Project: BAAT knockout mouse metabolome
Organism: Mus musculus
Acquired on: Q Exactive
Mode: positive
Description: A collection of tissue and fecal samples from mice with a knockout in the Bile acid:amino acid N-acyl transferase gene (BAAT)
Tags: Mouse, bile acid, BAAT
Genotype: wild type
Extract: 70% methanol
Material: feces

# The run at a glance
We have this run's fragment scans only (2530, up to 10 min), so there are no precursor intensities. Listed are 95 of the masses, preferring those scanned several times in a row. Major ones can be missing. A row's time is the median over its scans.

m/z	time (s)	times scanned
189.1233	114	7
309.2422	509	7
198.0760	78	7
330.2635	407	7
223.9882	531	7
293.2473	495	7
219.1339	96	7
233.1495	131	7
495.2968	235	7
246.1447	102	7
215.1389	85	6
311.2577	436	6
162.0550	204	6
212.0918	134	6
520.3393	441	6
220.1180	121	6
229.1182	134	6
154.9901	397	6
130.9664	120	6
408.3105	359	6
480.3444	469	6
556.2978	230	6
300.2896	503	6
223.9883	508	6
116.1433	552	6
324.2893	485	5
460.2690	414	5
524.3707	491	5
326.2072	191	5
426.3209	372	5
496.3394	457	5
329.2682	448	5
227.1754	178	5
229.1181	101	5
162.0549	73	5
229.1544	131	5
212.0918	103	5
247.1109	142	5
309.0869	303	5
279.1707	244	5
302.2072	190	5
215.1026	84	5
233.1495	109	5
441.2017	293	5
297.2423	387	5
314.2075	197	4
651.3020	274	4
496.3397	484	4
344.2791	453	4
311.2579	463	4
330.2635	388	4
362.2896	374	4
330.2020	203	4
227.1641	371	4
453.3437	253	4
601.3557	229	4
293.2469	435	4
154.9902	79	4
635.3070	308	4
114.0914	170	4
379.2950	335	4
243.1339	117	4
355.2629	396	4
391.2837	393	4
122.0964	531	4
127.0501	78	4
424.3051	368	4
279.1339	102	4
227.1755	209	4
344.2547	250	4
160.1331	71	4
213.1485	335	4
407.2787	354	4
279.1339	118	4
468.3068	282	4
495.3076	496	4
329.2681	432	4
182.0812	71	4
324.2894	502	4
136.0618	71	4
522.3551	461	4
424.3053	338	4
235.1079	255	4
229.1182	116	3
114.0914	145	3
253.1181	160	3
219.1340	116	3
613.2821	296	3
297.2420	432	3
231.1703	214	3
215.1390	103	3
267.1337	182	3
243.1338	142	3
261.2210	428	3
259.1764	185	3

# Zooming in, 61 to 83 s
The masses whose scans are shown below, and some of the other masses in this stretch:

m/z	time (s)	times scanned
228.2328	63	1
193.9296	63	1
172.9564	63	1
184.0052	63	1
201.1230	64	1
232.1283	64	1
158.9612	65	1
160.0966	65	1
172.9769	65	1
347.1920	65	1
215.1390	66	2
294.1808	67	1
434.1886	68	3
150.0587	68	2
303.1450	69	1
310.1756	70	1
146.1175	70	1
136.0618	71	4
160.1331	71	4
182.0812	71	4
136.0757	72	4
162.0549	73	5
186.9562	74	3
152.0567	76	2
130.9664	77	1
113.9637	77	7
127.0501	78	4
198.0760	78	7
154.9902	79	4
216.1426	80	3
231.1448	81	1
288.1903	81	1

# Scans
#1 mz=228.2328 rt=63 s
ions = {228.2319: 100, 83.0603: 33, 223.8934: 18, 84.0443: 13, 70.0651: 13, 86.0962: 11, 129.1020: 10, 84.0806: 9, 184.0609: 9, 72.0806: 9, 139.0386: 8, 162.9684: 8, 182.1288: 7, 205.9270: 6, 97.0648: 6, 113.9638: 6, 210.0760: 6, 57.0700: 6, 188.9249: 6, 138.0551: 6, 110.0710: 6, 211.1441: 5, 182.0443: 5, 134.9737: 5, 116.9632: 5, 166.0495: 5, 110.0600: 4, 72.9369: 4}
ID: Low-mass fragments fit 86.0962 C5H12N+, 84.0806 C5H10N+, 72.0806 C4H10N+, 70.0651 C4H8N+, 57.0700 C4H9+. Often a marker: 86.0962 (leucine or isoleucine immonium), 84.0806 (lysine or pipecolate immonium), 70.0651 (proline immonium); isomers are possible.

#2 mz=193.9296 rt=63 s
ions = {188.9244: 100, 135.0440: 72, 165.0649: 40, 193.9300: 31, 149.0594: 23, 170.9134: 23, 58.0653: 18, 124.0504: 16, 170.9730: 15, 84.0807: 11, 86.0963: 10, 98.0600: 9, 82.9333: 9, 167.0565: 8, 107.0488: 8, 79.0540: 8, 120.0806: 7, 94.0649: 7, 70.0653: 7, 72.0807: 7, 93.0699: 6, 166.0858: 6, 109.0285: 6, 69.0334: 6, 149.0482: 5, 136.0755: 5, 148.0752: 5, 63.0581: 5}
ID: Unknown.

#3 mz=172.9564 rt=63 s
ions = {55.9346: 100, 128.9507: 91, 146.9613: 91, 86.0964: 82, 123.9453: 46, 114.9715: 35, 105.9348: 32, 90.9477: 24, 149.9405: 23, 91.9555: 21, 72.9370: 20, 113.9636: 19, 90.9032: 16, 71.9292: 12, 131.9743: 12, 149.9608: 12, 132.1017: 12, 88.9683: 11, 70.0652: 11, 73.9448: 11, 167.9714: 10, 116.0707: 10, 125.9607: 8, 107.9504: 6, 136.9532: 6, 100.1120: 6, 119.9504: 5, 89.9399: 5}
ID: Reads as inorganic or metal-containing ion. (p = 0.80)

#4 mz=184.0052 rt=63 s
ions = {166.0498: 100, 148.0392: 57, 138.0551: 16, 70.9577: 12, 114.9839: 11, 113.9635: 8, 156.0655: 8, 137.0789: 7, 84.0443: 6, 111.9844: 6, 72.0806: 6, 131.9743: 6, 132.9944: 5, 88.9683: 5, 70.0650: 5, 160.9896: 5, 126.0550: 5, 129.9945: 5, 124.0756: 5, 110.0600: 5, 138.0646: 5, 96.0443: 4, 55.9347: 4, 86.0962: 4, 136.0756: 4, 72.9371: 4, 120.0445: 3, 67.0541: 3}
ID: No annotation.

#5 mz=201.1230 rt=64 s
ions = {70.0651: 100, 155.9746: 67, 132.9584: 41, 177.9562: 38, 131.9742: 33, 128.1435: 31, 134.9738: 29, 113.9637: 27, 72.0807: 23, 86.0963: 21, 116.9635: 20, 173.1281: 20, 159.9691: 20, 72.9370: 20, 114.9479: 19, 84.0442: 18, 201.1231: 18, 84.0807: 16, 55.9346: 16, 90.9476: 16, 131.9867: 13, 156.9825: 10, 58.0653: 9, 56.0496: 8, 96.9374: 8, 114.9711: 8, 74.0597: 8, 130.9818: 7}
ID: Best ion formula, uncertain: C9H17N2O3+. Some main peaks are unassigned, so the spectrum may be mixed.

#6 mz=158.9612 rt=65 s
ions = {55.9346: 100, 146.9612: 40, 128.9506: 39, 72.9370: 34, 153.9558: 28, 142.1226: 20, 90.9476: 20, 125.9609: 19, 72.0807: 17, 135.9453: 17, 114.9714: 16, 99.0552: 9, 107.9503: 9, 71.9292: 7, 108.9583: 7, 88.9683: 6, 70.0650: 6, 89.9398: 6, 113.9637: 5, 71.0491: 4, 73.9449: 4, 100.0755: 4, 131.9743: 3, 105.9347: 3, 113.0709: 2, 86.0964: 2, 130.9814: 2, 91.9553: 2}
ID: Reads as inorganic or metal-containing ion. (p = 0.80)

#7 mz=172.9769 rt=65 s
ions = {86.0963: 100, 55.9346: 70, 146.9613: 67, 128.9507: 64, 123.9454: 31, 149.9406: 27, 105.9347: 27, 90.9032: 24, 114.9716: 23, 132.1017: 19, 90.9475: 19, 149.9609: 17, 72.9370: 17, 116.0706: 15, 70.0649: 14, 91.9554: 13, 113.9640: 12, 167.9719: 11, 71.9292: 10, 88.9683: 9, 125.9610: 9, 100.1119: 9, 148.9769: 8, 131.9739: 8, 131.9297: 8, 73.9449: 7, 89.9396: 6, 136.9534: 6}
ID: Reads as inorganic or metal-containing ion. (p = 0.80)

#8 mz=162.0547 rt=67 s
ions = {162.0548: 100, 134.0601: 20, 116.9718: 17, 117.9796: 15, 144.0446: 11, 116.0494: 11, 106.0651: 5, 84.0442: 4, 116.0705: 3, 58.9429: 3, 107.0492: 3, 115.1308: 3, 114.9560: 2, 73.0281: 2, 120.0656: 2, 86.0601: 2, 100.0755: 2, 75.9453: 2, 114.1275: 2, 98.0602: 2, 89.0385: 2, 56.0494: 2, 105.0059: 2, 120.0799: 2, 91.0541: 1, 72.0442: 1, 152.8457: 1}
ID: Ion C9H8NO2+, likely [M+H]+ of C9H7NO2; structure open. (p = 0.89).
Peak formulas, by exact mass: 162.0548 = precursor; 144.0446 = C9H6NO+ (H2O lost); 134.0601 = C8H8NO+ (CO lost); 116.0494 = C8H6N+ (CH2O2 lost); 107.0492 = C7H7O+ (C2HNO lost); 106.0651 = C7H8N+ (C2O2 lost); 91.0541 = C7H7+ (C2HNO2 lost); 89.0385 = C7H5+ (C2H3NO2 lost); 73.0281 = C3H5O2+ (C6H3N lost)
Chance of each structure for C9H7NO2 [M+H]+: Quinoline-4,8-diol, Oc1ccnc2c(O)cccc12, p=0.06; quinoline-2,6-diol, Oc1ccc2nc(O)ccc2c1, p=0.05; 1,5-isoquinolinediol, O=c1[nH]ccc2c(O)cccc12, p=0.04; 4,6-Dihydroxyquinoline, O=c1cc[nH]c2ccc(O)cc12, p=0.04; something else, p=0.81

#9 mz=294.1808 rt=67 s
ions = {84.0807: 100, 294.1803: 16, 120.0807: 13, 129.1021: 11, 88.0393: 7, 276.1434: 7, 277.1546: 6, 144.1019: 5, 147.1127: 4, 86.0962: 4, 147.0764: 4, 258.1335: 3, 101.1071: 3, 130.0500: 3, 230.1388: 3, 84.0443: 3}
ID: [M+H]+ of C15H23N3O3; a weak lead is Lysylphenylalanine, NCCCCC(N)C(=O)NC(Cc1ccccc1)C(=O)O or something close to it. (p = 0.57).
Peak formulas, by exact mass: 294.1803 = precursor; 277.1546 = C15H21N2O3+ (NH3 lost); 144.1019 = C7H14NO2+; 129.1021 = C6H13N2O+; 120.0807 = C8H10N+; 88.0393 = C3H6NO2+; 84.0807 = C5H10N+

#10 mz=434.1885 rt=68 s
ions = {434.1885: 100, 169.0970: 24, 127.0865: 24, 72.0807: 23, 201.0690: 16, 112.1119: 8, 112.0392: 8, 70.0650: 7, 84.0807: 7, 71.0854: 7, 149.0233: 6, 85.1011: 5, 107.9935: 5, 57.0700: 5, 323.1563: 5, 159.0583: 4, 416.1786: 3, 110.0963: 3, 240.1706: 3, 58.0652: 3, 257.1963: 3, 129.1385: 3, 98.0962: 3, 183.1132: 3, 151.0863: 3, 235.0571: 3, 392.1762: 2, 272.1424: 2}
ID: Best ion formula, uncertain: C17H32N5O4S2+. (p = 0.64).
Peak formulas, by exact mass: 434.1885 = precursor; 416.1786 = C17H30N5O3S2+ (H2O lost); 323.1563 = C12H27N4O2S2+; 272.1424 = C12H22N3O2S+; 257.1963 = C12H25N4O2+; 240.1706 = C12H22N3O2+; 183.1132 = C9H15N2O2+; 169.0970 = C8H13N2O2+; 159.0583 = C6H11N2OS+; 151.0863 = C8H11N2O+; 149.0233 = C8H5O3+; 129.1385 = C7H17N2+; 127.0865 = C6H11N2O+; 112.1119 = C7H14N+; 112.0392 = C5H6NO2+; 110.0963 = C7H12N+; 107.9935 = C2H6NS2+; 98.0962 = C6H12N+; 85.1011 = C6H13+; 84.0807 = C5H10N+; 72.0807 = C4H10N+; 71.0854 = C5H11+; 70.0650 = C4H8N+; 58.0652 = C3H8N+; 57.0700 = C4H9+

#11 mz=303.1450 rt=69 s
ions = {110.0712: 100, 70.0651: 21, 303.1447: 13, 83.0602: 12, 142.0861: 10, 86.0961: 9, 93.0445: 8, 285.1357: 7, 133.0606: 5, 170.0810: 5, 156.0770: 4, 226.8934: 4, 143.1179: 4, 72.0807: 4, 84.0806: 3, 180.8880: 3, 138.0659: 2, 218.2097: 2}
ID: [M+H]+ of C15H18N4O3; a weak lead is Histidinyl-Phenylalanine, NC(Cc1cnc[nH]1)C(=O)NC(Cc1ccccc1)C(=O)O or something close to it. (p = 0.52).
Peak formulas, by exact mass: 303.1447 = precursor; 170.0810 = C8H12NO3+; 156.0770 = C6H10N3O2+; 143.1179 = C7H15N2O+; 142.0861 = C7H12NO2+; 133.0606 = C4H9N2O3+; 110.0712 = C5H8N3+; 93.0445 = C5H5N2+; 86.0961 = C5H12N+; 83.0602 = C4H7N2+; 72.0807 = C4H10N+; 70.0651 = C4H8N+
Chance of each structure for C15H18N4O3 [M+H]+: Histidinyl-Phenylalanine, NC(Cc1cnc[nH]1)C(=O)NC(Cc1ccccc1)C(=O)O, p=0.34; Phe-his, NC(Cc1ccccc1)C(=O)NC(Cc1cnc[nH]1)C(=O)O, p=0.05; something else, p=0.61

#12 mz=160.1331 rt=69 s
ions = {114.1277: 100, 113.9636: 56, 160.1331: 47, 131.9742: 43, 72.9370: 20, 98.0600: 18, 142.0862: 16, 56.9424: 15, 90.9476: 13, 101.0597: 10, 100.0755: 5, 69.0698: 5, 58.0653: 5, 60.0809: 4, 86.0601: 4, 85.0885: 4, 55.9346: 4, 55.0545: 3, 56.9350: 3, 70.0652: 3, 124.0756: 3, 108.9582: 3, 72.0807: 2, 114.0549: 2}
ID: The ion is C8H18NO2+.

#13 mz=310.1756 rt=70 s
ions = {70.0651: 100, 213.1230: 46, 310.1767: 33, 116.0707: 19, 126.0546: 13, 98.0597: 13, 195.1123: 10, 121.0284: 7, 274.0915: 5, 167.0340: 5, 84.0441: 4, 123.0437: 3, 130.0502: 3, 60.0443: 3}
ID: [M+H]+ of C15H23N3O4; probably Pro-Pro-Pro, O=C(O)C1CCCN1C(=O)C1CCCN1C(=O)C1CCCN1 or a near isomer. (p = 0.79). Likely class: Polypeptides.
Peak formulas, by exact mass: 310.1767 = precursor; 213.1230 = C10H17N2O3+ (C5H7NO lost); 195.1123 = C10H15N2O2+; 167.0340 = C8H7O4+; 126.0546 = C6H8NO2+; 121.0284 = C7H5O2+; 116.0707 = C5H10NO2+; 98.0597 = C5H8NO+; 84.0441 = C4H6NO+; 70.0651 = C4H8N+

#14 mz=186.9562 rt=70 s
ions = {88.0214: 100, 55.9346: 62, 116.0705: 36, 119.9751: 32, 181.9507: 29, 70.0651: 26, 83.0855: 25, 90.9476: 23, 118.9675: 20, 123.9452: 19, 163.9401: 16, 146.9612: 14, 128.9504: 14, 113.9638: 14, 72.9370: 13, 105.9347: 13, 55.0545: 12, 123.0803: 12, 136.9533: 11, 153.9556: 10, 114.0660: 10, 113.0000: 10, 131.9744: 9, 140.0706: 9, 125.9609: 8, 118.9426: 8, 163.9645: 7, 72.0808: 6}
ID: Reads as inorganic or metal-containing ion. (p = 0.80)

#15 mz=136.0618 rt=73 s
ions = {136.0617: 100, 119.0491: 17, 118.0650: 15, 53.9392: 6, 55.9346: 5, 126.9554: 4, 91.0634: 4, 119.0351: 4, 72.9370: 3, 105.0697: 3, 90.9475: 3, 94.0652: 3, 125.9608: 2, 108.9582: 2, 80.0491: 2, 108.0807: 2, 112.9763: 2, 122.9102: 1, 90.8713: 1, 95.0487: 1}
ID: Best ion formula, uncertain: C5H6N5+.

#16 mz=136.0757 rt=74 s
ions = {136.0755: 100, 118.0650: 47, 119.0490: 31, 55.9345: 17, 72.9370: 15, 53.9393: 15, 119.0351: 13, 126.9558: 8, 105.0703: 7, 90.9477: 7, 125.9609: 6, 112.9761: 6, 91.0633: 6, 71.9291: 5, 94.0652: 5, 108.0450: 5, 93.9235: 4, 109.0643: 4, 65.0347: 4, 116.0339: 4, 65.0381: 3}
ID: The ion is C8H10NO+. Possibly formed in the source.

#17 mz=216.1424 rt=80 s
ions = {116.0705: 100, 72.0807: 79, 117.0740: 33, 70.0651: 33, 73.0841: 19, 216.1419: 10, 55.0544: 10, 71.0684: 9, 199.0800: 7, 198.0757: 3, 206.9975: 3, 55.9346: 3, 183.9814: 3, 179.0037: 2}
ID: [M+H]+ of C10H18N2O3; probably Valylproline, CC(C)C(N)C(=O)N1CCCC1C(=O)O or a near isomer. The selected precursor is its M+1 isotope peak. (p = 0.71)

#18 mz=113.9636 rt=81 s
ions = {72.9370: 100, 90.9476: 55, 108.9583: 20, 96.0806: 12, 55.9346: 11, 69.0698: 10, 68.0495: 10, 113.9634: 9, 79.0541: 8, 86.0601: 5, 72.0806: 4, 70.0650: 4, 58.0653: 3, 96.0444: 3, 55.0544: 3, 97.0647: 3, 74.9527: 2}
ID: Reads as iron adduct ion (FeC2H4NO+). (p = 0.97)

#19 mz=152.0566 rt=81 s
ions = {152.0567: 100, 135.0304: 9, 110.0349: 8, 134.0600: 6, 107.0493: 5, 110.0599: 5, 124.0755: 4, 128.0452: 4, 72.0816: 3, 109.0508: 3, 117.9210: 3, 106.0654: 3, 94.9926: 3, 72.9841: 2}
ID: The ion is C5H6N5O+.

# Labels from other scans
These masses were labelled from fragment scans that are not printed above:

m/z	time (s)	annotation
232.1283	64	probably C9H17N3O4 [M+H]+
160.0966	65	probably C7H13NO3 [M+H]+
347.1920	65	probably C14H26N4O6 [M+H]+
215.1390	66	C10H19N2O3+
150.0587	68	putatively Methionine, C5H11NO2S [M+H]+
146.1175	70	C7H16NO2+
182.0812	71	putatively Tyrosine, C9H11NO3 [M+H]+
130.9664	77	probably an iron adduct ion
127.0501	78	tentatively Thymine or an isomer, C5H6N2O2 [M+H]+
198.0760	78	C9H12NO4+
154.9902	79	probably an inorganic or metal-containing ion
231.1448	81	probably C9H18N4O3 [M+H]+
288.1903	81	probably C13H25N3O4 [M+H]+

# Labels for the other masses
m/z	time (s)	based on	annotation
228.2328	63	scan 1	unknown
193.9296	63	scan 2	unknown
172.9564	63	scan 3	probably an inorganic or metal-containing ion
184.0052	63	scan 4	unknown
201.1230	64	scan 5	tentatively C9H17N2O3+ (the spectrum may be mixed)
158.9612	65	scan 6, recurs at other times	probably an inorganic or metal-containing ion (perhaps background, or a peak's tail)
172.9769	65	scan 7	probably an inorganic or metal-containing ion
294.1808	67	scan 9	tentatively Lysylphenylalanine or an isomer, C15H23N3O3 [M+H]+
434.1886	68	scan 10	tentatively C17H32N5O4S2+
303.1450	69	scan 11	tentatively Histidinyl-Phenylalanine or an isomer, C15H18N4O3 [M+H]+
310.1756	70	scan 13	likely Pro-Pro-Pro or an isomer, C15H23N3O4 [M+H]+
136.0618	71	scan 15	tentatively C5H6N5+
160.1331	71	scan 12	probably C8H18NO2+
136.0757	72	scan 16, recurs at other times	probably C8H10NO+ (perhaps background, or a peak's tail)
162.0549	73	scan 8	probably C9H7NO2 [M+H]+
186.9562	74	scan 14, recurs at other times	probably an inorganic or metal-containing ion (perhaps background, or a peak's tail)
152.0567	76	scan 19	probably C5H6N5O+
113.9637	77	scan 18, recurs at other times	probably an iron adduct ion (perhaps background, or a peak's tail)
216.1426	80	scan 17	perhaps an isotope peak of C10H19N2O3+